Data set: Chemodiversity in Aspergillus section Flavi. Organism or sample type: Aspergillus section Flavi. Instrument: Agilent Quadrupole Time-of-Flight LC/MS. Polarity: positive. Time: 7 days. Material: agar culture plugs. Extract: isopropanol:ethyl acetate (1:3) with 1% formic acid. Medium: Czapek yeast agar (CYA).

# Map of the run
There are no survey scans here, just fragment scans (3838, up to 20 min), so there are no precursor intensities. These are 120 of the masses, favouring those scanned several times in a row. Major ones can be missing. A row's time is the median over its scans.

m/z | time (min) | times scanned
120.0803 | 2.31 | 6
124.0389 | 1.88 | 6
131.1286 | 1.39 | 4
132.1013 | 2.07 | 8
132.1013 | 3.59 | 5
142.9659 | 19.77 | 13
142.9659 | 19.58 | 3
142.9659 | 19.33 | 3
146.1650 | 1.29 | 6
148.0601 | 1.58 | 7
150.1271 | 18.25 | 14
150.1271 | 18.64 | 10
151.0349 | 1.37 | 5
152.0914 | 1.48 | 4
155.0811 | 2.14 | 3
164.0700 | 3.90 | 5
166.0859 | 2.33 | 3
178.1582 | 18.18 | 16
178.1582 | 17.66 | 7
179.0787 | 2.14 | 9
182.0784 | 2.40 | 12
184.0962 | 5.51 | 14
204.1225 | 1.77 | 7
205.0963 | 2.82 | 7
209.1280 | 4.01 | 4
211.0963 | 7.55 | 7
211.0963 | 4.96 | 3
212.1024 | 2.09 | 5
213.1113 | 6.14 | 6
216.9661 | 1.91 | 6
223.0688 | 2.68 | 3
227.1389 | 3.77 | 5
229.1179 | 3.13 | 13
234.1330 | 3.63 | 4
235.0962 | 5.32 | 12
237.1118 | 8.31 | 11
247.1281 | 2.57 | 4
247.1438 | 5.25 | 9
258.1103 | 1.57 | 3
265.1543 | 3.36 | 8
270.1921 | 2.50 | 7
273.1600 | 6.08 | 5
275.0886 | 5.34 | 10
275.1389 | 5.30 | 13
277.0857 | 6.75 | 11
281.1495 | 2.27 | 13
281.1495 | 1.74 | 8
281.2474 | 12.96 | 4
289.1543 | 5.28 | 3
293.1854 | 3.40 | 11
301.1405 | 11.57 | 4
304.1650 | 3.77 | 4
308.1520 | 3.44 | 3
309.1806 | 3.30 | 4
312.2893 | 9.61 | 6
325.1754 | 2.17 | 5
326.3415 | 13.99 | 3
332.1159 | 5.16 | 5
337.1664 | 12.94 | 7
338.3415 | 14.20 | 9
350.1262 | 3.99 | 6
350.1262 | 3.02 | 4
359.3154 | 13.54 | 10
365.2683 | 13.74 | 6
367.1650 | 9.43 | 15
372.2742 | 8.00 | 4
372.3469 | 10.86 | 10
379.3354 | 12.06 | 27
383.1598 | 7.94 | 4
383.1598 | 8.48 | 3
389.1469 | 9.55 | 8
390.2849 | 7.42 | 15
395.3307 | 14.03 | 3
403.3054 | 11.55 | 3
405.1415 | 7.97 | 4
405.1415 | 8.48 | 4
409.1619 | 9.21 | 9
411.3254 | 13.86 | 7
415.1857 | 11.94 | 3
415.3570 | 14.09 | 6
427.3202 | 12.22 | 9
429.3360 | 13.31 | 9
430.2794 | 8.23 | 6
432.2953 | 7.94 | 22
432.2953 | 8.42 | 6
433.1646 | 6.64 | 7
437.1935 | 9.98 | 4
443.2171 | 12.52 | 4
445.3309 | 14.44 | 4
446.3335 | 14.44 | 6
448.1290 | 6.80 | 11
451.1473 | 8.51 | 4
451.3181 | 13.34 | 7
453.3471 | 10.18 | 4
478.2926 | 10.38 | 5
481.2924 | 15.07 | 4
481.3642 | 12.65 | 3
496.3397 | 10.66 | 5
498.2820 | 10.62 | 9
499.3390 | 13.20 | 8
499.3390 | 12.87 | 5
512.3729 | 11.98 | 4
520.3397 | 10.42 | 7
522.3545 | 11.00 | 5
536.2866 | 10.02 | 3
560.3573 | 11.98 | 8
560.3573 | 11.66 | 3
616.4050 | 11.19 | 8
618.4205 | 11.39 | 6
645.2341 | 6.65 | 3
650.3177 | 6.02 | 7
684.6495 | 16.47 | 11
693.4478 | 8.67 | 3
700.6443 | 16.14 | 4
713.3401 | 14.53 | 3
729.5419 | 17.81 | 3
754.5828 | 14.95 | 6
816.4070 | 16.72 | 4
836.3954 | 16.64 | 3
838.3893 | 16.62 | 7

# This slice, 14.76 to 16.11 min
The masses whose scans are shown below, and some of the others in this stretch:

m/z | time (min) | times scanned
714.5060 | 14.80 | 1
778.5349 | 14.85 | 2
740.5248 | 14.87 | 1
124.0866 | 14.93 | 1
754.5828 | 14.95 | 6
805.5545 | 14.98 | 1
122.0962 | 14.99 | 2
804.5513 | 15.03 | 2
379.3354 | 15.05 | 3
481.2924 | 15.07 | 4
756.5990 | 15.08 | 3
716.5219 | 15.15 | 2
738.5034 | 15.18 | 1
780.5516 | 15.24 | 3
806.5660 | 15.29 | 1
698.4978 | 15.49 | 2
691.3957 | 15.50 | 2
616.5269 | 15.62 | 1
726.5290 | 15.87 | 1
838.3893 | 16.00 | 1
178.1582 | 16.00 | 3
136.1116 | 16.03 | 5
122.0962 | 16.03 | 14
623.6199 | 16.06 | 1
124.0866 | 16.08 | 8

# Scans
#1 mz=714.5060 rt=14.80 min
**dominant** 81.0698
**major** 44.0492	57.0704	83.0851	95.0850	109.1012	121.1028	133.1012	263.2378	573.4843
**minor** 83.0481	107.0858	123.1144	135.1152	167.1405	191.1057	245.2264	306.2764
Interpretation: Lipid: PE 34:3 (C39H72NO8P, [M+H]+).
Assigned peaks: m/z 44.0492 C2H6N+; m/z 57.0704 C4H9+; m/z 81.0698 C6H9+; m/z 83.0481 C5H7O+; m/z 83.0851 C6H11+; m/z 95.0850 C7H11+; m/z 107.0858 C8H11+; m/z 109.1012 C8H13+; m/z 133.1012 C10H13+; m/z 191.1057 C12H15O2+; m/z 245.2264 C18H29+; m/z 573.4843 C37H65O4+

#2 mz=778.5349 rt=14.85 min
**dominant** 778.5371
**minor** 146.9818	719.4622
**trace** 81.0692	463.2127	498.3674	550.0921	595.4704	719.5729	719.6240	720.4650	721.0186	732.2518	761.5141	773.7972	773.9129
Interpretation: Ion C42H78NNaO8P+, likely [M+Na]+ of C42H78NO8P; structure open. This scan alone may not settle the call. (p = 0.88).
Assigned peaks: m/z 81.0692 C6H9+; m/z 146.9818 C2H5NaO4P+; m/z 719.4622 C39H69NaO8P+ (C3H9N lost); m/z 778.5371 C42H78NNaO8P+ (precursor)

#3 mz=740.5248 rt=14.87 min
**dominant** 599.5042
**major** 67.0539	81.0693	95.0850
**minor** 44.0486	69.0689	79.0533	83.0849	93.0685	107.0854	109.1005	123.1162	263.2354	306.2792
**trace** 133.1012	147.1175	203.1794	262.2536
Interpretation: Lipid: PE 36:4 (C41H74NO8P, [M+H]+). Only the total of carbons and double bonds is known.
Assigned peaks: m/z 44.0486 C2H6N+; m/z 67.0539 C5H7+; m/z 69.0689 C5H9+; m/z 79.0533 C6H7+; m/z 81.0693 C6H9+; m/z 83.0849 C6H11+; m/z 95.0850 C7H11+; m/z 107.0854 C8H11+; m/z 109.1005 C8H13+; m/z 123.1162 C9H15+; m/z 133.1012 C10H13+; m/z 203.1794 C15H23+; m/z 263.2354 C18H31O+; m/z 306.2792 C20H36NO+; m/z 599.5042 C39H67O4+

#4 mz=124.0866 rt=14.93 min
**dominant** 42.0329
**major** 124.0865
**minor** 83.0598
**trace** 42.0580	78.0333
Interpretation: Ion C6H10N3+, likely [M+H]+ of C6H9N3; structure open. This scan alone may not settle the call. (p = 0.81).
Assigned peaks: m/z 42.0329 C2H4N+ (C4H6N2 lost); m/z 78.0333 C5H4N+ (CH6N2 lost); m/z 83.0598 C4H7N2+ (C2H3N lost); m/z 124.0865 C6H10N3+ (precursor)
Candidates for C6H9N3 [M+H]+, with the chance of each: 2,4,6-trimethyl-1,3,5-triazine, Cc1nc(C)nc(C)n1, p=28%; not listed, p=72%

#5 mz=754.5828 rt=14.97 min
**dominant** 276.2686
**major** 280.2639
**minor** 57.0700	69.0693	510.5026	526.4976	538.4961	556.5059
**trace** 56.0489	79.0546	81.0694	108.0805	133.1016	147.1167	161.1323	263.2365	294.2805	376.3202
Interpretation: Ion C43H80NO9+, likely [M+H]+ of C43H79NO9; structure open. (p = 0.90).
Assigned peaks: m/z 56.0489 C3H6N+; m/z 57.0700 C4H9+; m/z 69.0693 C5H9+; m/z 79.0546 C6H7+; m/z 81.0694 C6H9+; m/z 108.0805 C7H10N+; m/z 133.1016 C10H13+; m/z 147.1167 C11H15+; m/z 161.1323 C12H17+; m/z 263.2365 C18H31O+; m/z 276.2686 C19H34N+; m/z 280.2639 C18H34NO+; m/z 376.3202 C24H42NO2+; m/z 510.5026 C36H64N+; m/z 526.4976 C36H64NO+; m/z 556.5059 C37H66NO2+

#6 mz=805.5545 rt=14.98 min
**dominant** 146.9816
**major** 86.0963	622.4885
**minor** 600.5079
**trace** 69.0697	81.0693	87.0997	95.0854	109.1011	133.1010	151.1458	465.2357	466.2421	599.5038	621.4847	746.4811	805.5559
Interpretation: Tentatively the lipid PC 36:4 (C44H80NO8P, [M+Na]+). What was isolated is the M+1 isotope of that ion. (p = 0.55)

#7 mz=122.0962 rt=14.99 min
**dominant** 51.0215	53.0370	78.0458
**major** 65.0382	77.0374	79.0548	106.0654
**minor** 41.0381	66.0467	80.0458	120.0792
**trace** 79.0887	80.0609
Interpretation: Composition C8H12N+; not identified further. (p = 0.98). Likely class: Pyridines and derivatives. This scan alone may not settle the call.
Assigned peaks: m/z 41.0381 C3H5+ (C5H7N lost); m/z 65.0382 C5H5+ (C3H7N lost); m/z 77.0374 C6H5+ (C2H7N lost); m/z 78.0458 C6H6+•; m/z 79.0548 C6H7+ (C2H5N lost); m/z 106.0654 C7H8N+ (CH4 lost)

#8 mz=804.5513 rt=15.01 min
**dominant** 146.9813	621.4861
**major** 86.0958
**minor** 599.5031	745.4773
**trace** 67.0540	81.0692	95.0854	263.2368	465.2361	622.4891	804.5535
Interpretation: Tentatively the lipid PC 36:4 (C44H80NO8P, [M+Na]+). (p = 0.59).
Assigned peaks: m/z 67.0540 C5H7+; m/z 81.0692 C6H9+; m/z 86.0958 C5H12N+; m/z 146.9813 C2H5NaO4P+; m/z 465.2361 C23H39NaO6P+; m/z 599.5031 C39H67O4+; m/z 745.4773 C41H71NaO8P+ (C3H9N lost); m/z 804.5535 C44H80NNaO8P+ (precursor)

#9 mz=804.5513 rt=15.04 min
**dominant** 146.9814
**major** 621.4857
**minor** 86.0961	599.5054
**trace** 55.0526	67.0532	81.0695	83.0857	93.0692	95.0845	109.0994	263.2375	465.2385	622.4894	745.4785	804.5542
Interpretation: Tentatively the lipid PC 36:4 (C44H80NO8P, [M+Na]+). (p = 0.59).
Assigned peaks: m/z 81.0695 C6H9+; m/z 86.0961 C5H12N+; m/z 93.0692 C7H9+; m/z 146.9814 C2H5NaO4P+; m/z 599.5054 C42H65NO+•; m/z 745.4785 C41H71NaO8P+ (C3H9N lost); m/z 804.5542 C44H80NNaO8P+ (precursor)

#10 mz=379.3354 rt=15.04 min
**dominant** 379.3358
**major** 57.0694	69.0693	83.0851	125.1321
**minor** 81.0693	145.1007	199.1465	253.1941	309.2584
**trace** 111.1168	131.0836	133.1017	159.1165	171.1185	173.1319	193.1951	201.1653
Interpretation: Composition C28H43+; not identified further. (p = 1.00). Likely class: Steroids and steroid derivatives.
Assigned peaks: m/z 57.0694 C4H9+; m/z 69.0693 C5H9+; m/z 81.0693 C6H9+; m/z 83.0851 C6H11+; m/z 111.1168 C8H15+; m/z 125.1321 C9H17+; m/z 133.1017 C10H13+; m/z 145.1007 C11H13+; m/z 159.1165 C12H15+; m/z 173.1319 C13H17+; m/z 193.1951 C14H25+; m/z 253.1941 C19H25+; m/z 379.3358 C28H43+ (precursor)
Candidates, with the chance of each: Ergosterol, CC(C)C(C)C=CC(C)C1CCC2C3=CC=C4CC(O)CCC4(C)C3CCC21C as [M+H-H2O]+, p=26%; CC(C)C(C)C=CC(C)C1CCC2C3C(O)C=C4CC(O)CCC4(C)C3CCC12C as [M+H-2H2O]+, p=8%; CC1=C(C=CC2=CCCC3(C)C2CCC3C(C)C=CC(C)C(C)C)CC(O)CC1 as [M+H-H2O]+, p=4%; ergosta-7,22-diene-3beta,6beta-diol, CC(C)C(C)C=CC(C)C1CCC2C3=CC(O)C4CC(O)CCC4(C)C3CCC21C as [M+H-2H2O]+, p=3%; not listed, p=59%

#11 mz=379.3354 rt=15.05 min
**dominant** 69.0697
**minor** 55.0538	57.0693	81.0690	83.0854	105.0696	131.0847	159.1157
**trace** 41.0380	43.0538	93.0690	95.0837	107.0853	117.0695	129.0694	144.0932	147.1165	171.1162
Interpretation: Composition C28H43+; not identified further. (p = 0.98). Likely class: Steroids and steroid derivatives. This scan alone may not settle the call.
Assigned peaks: m/z 41.0380 C3H5+; m/z 43.0538 C3H7+; m/z 55.0538 C4H7+; m/z 57.0693 C4H9+; m/z 69.0697 C5H9+; m/z 81.0690 C6H9+; m/z 83.0854 C6H11+; m/z 93.0690 C7H9+; m/z 105.0696 C8H9+; m/z 107.0853 C8H11+; m/z 117.0695 C9H9+; m/z 129.0694 C10H9+; m/z 131.0847 C10H11+; m/z 147.1165 C11H15+; m/z 159.1157 C12H15+; m/z 171.1162 C13H15+
Candidates, with the chance of each: Ergosterol, CC(C)C(C)C=CC(C)C1CCC2C3=CC=C4CC(O)CCC4(C)C3CCC21C as [M+H-H2O]+, p=23%; CC(C)C(C)C=CC(C)C1CCC2C3C(O)C=C4CC(O)CCC4(C)C3CCC12C as [M+H-2H2O]+, p=7%; CC1=C(C=CC2=CCCC3(C)C2CCC3C(C)C=CC(C)C(C)C)CC(O)CC1 as [M+H-H2O]+, p=4%; ergosta-7,22-diene-3beta,6beta-diol, CC(C)C(C)C=CC(C)C1CCC2C3=CC(O)C4CC(O)CCC4(C)C3CCC21C as [M+H-2H2O]+, p=3%; not listed, p=63%

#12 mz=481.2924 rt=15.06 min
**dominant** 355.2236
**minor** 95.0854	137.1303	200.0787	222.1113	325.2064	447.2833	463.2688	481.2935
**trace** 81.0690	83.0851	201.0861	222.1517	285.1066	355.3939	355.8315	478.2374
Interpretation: Ion C28H42NaO5+, likely [M+Na]+ of C28H42O5; structure open. This scan alone may not settle the call. (p = 0.76).
Assigned peaks: m/z 81.0690 C6H9+; m/z 83.0851 C6H11+; m/z 95.0854 C7H11+; m/z 355.2236 C21H32NaO3+; m/z 481.2935 C28H42NaO5+ (precursor)
Candidates for C28H42O5 [M+Na]+, with the chance of each: Chaxine B, CC(C)C(C)C=CC(C)C1CCC2C(=CC(=O)OC3(C)CCC(O)CC3=O)C(=O)CCC21C, p=29%; CC(C)C(C)C=CC(C)C1CCC2C(=CC(=O)OC3CCC(C)(O)C(=O)C3)C(=O)CCC21C, p=4%; not listed, p=67%

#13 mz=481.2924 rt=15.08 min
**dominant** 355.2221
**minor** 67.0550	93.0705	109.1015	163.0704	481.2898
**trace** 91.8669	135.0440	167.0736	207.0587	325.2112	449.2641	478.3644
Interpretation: Ion C28H42NaO5+, likely [M+Na]+ of C28H42O5; structure open. (p = 0.75). Likely class: Prenol lipids. This scan alone may not settle the call.
Assigned peaks: m/z 93.0705 C7H9+; m/z 109.1015 C8H13+; m/z 135.0440 C8H7O2+; m/z 325.2112 C20H30NaO2+; m/z 355.2221 C21H32NaO3+; m/z 449.2641 C27H38NaO4+ (CH4O lost); m/z 481.2898 C28H42NaO5+ (precursor)
Candidates for C28H42O5 [M+Na]+, with the chance of each: Chaxine B, CC(C)C(C)C=CC(C)C1CCC2C(=CC(=O)OC3(C)CCC(O)CC3=O)C(=O)CCC21C, p=29%; CC(C)C(C)C=CC(C)C1CCC2C(=CC(=O)OC3CCC(C)(O)C(=O)C3)C(=O)CCC21C, p=4%; not listed, p=67%

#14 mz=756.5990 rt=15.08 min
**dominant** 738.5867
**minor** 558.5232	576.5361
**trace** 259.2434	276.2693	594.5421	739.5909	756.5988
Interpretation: Ion C43H82NO9+, likely [M+H]+ of C43H81NO9; structure open. (p = 0.98).
Assigned peaks: m/z 558.5232 C37H68NO2+; m/z 576.5361 C37H70NO3+; m/z 738.5867 C43H80NO8+ (H2O lost); m/z 756.5988 C43H82NO9+ (precursor)

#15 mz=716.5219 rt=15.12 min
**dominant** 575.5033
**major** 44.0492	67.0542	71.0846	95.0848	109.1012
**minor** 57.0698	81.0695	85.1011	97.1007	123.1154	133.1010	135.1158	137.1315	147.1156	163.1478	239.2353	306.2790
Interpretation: [M+H]+ of PE 34:2, C39H74NO8P (rule-based lipid annotation).
Assigned peaks: m/z 44.0492 C2H6N+; m/z 57.0698 C4H9+; m/z 67.0542 C5H7+; m/z 71.0846 C5H11+; m/z 81.0695 C6H9+; m/z 85.1011 C6H13+; m/z 95.0848 C7H11+; m/z 97.1007 C7H13+; m/z 109.1012 C8H13+; m/z 133.1010 C10H13+; m/z 135.1158 C10H15+; m/z 137.1315 C10H17+; m/z 147.1156 C11H15+; m/z 163.1478 C12H19+; m/z 239.2353 C16H31O+; m/z 306.2790 C20H36NO+; m/z 575.5033 C37H67O4+

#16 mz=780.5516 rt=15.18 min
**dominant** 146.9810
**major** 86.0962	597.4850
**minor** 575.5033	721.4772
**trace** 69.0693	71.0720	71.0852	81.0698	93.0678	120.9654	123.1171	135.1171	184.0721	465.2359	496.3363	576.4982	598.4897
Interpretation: Ion C42H80NNaO8P+, likely [M+Na]+ of C42H80NO8P; structure open. (p = 0.96). Likely class: Glycerophospholipids.
Assigned peaks: m/z 69.0693 C5H9+; m/z 71.0852 C5H11+; m/z 81.0698 C6H9+; m/z 86.0962 C5H12N+; m/z 123.1171 C9H15+; m/z 135.1171 C10H15+; m/z 146.9810 C2H5NaO4P+; m/z 575.5033 C37H67O4+; m/z 721.4772 C39H71NaO8P+ (C3H9N lost)

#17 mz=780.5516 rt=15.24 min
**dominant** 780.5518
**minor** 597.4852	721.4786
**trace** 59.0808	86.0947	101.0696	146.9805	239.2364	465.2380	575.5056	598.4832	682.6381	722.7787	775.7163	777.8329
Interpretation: Ion C42H80NNaO8P+, likely [M+Na]+ of C42H80NO8P; structure open. (p = 0.79). Likely class: Glycerophospholipids.
Assigned peaks: m/z 146.9805 C2H5NaO4P+; m/z 239.2364 C16H31O+; m/z 465.2380 C23H39NaO6P+; m/z 575.5056 C40H65NO+•; m/z 721.4786 C39H71NaO8P+ (C3H9N lost); m/z 780.5518 C42H80NNaO8P+ (precursor)

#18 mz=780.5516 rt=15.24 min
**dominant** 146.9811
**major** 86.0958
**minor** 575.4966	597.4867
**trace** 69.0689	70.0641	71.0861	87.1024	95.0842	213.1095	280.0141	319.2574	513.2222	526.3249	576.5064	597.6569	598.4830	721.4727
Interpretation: Ion C42H80NNaO8P+, likely [M+Na]+ of C42H80NO8P; structure open. (p = 0.80). Likely class: Glycerophospholipids.
Assigned peaks: m/z 69.0689 C5H9+; m/z 70.0641 C4H8N+; m/z 71.0861 C5H11+; m/z 86.0958 C5H12N+; m/z 146.9811 C2H5NaO4P+; m/z 213.1095 C9H18NaO4+; m/z 575.4966 C35H68NaO4+; m/z 597.4867 C39H65O4+; m/z 721.4727 C39H71NaO8P+ (C3H9N lost)

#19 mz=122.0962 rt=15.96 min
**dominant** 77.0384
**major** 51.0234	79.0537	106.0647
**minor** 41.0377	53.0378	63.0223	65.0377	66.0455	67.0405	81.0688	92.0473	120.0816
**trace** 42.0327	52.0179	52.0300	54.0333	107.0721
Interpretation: Ion C8H12N+, likely [M+H]+ of C8H11N; structure open. (p = 0.98). Likely class: Pyridines and derivatives.
Assigned peaks: m/z 41.0377 C3H5+ (C5H7N lost); m/z 42.0327 C2H4N+ (C6H8 lost); m/z 51.0234 C4H3+ (C4H9N lost); m/z 52.0179 C3H2N+ (C5H10 lost); m/z 53.0378 C4H5+ (C4H7N lost); m/z 54.0333 C3H4N+ (C5H8 lost); m/z 63.0223 C5H3+ (C3H9N lost); m/z 65.0377 C5H5+ (C3H7N lost); m/z 77.0384 C6H5+ (C2H7N lost); m/z 79.0537 C6H7+ (C2H5N lost); m/z 81.0688 C6H9+ (C2H3N lost); m/z 106.0647 C7H8N+ (CH4 lost)
Candidates for C8H11N [M+H]+, with the chance of each: 2,4,6-Trimethylpyridine, Cc1cc(C)nc(C)c1, p=28%; 2,3,6-trimethylpyridine, Cc1ccc(C)c(C)n1, p=6%; 2,3,5-Trimethylpyridine, Cc1cnc(C)c(C)c1, p=4%; not listed, p=62%

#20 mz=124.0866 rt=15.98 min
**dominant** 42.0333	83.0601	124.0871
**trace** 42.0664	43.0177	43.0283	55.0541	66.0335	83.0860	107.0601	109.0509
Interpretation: Composition C6H10N3+; not identified further. (p = 1.00).
Assigned peaks: m/z 42.0333 C2H4N+ (C4H6N2 lost); m/z 66.0335 C4H4N+ (C2H6N2 lost); m/z 83.0601 C4H7N2+ (C2H3N lost); m/z 124.0871 C6H10N3+ (precursor)

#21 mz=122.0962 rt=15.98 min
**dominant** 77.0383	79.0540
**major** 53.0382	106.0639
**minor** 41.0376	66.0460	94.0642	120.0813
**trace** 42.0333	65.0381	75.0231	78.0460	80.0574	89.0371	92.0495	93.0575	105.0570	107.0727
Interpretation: Composition C8H12N+; not identified further. (p = 1.00). Likely class: Pyridines and derivatives.
Assigned peaks: m/z 41.0376 C3H5+ (C5H7N lost); m/z 42.0333 C2H4N+ (C6H8 lost); m/z 53.0382 C4H5+ (C4H7N lost); m/z 65.0381 C5H5+ (C3H7N lost); m/z 77.0383 C6H5+ (C2H7N lost); m/z 79.0540 C6H7+ (C2H5N lost); m/z 92.0495 C6H6N+ (C2H6 lost); m/z 94.0642 C6H8N+ (C2H4 lost); m/z 106.0639 C7H8N+ (CH4 lost)

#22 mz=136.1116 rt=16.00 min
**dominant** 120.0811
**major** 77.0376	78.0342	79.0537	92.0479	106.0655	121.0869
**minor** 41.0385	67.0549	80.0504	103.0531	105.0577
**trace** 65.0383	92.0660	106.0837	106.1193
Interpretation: Composition C9H14N+; not identified further. (p = 1.00).
Assigned peaks: m/z 41.0385 C3H5+ (C6H9N lost); m/z 65.0383 C5H5+ (C4H9N lost); m/z 67.0549 C5H7+ (C4H7N lost); m/z 77.0376 C6H5+ (C3H9N lost); m/z 78.0342 C5H4N+ (C4H10 lost); m/z 79.0537 C6H7+ (C3H7N lost); m/z 106.0655 C7H8N+ (C2H6 lost); m/z 120.0811 C8H10N+ (CH4 lost)

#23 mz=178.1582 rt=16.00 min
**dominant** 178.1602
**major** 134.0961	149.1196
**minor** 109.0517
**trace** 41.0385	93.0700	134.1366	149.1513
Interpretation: Fragments with one fitting formula: 134.0961 C9H12N+, 93.0700 C7H9+, 41.0385 C3H5+.

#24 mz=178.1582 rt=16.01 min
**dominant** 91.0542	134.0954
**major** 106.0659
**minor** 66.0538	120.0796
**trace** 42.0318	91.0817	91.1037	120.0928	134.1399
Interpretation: Ion C12H20N+, likely [M+H]+ of C12H19N; structure open. (p = 0.94).
Assigned peaks: m/z 91.0542 C7H7+ (C5H13N lost); m/z 120.0796 C8H10N+ (C4H10 lost); m/z 134.0954 C9H12N+ (C3H8 lost)

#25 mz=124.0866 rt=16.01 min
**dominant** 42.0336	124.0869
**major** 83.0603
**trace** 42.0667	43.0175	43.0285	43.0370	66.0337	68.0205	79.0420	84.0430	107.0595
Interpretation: Composition C6H10N3+; not identified further. (p = 1.00).
Assigned peaks: m/z 42.0336 C2H4N+ (C4H6N2 lost); m/z 83.0603 C4H7N2+ (C2H3N lost); m/z 107.0595 C6H7N2+ (NH3 lost); m/z 124.0869 C6H10N3+ (precursor)

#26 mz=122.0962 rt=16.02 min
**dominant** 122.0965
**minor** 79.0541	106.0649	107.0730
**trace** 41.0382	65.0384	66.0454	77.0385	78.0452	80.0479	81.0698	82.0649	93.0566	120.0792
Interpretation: Ion C8H12N+, likely [M+H]+ of C8H11N; structure open. (p = 0.98). Likely class: Pyridines and derivatives.
Assigned peaks: m/z 41.0382 C3H5+ (C5H7N lost); m/z 65.0384 C5H5+ (C3H7N lost); m/z 77.0385 C6H5+ (C2H7N lost); m/z 79.0541 C6H7+ (C2H5N lost); m/z 81.0698 C6H9+ (C2H3N lost); m/z 106.0649 C7H8N+ (CH4 lost); m/z 107.0730 C7H9N+•; m/z 122.0965 C8H12N+ (precursor)
Candidates for C8H11N [M+H]+, with the chance of each: 2,4,6-Trimethylpyridine, Cc1cc(C)nc(C)c1, p=48%; 2,3,6-trimethylpyridine, Cc1ccc(C)c(C)n1, p=6%; not listed, p=46%

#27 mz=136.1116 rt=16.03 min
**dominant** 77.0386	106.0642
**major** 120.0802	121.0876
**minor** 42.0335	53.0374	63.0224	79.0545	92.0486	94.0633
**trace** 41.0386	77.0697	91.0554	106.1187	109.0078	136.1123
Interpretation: Composition C9H14N+; not identified further. (p = 1.00).
Assigned peaks: m/z 41.0386 C3H5+ (C6H9N lost); m/z 42.0335 C2H4N+ (C7H10 lost); m/z 63.0224 C5H3+ (C4H11N lost); m/z 77.0386 C6H5+ (C3H9N lost); m/z 79.0545 C6H7+ (C3H7N lost); m/z 92.0486 C6H6N+ (C3H8 lost); m/z 106.0642 C7H8N+ (C2H6 lost); m/z 120.0802 C8H10N+ (CH4 lost); m/z 121.0876 C8H11N+•; m/z 136.1123 C9H14N+ (precursor)

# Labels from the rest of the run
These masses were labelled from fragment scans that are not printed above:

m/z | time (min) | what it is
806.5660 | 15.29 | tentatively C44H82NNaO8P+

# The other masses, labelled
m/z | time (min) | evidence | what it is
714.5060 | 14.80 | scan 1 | PE 34:3, C39H72NO8P [M+H]+
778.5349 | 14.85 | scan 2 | probably C42H78NO8P [M+Na]+
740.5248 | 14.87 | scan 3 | PE 36:4, C41H74NO8P [M+H]+
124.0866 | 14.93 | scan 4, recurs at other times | probably C6H9N3 [M+H]+ (perhaps background, or a peak's tail)
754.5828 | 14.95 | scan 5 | probably C43H79NO9 [M+H]+
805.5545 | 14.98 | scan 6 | perhaps an isotope peak of C44H80NNaO8P+
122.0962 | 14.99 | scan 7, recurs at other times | probably C8H12N+ (perhaps background, or a peak's tail)
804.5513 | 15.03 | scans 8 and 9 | tentatively PC 36:4, C44H80NO8P [M+Na]+
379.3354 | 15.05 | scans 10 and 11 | C28H43+
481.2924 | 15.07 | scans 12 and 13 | probably C28H42O5 [M+Na]+
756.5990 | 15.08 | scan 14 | probably C43H81NO9 [M+H]+
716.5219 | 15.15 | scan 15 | PE 34:2, C39H74NO8P [M+H]+
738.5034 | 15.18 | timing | probably [M+Na]+ of the molecule that gives 716.5219 (PE 34:2)
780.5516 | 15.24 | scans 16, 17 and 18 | probably C42H80NO8P [M+Na]+
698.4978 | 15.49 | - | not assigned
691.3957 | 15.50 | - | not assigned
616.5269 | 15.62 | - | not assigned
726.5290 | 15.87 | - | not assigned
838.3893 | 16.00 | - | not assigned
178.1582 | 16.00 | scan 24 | probably C12H19N [M+H]+
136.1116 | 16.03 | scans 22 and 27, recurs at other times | C9H14N+ (perhaps background, or a peak's tail)
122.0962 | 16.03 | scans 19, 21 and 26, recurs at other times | probably C8H11N [M+H]+ (perhaps background, or a peak's tail)
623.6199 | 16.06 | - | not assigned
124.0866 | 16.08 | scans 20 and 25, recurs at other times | C6H10N3+ (perhaps background, or a peak's tail)

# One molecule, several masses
- At 15.15 min, 2 masses probably come from one molecule, PE 34:2 (C39H74NO8P): 716.5219 [M+H]+ and 738.5034 [M+Na]+.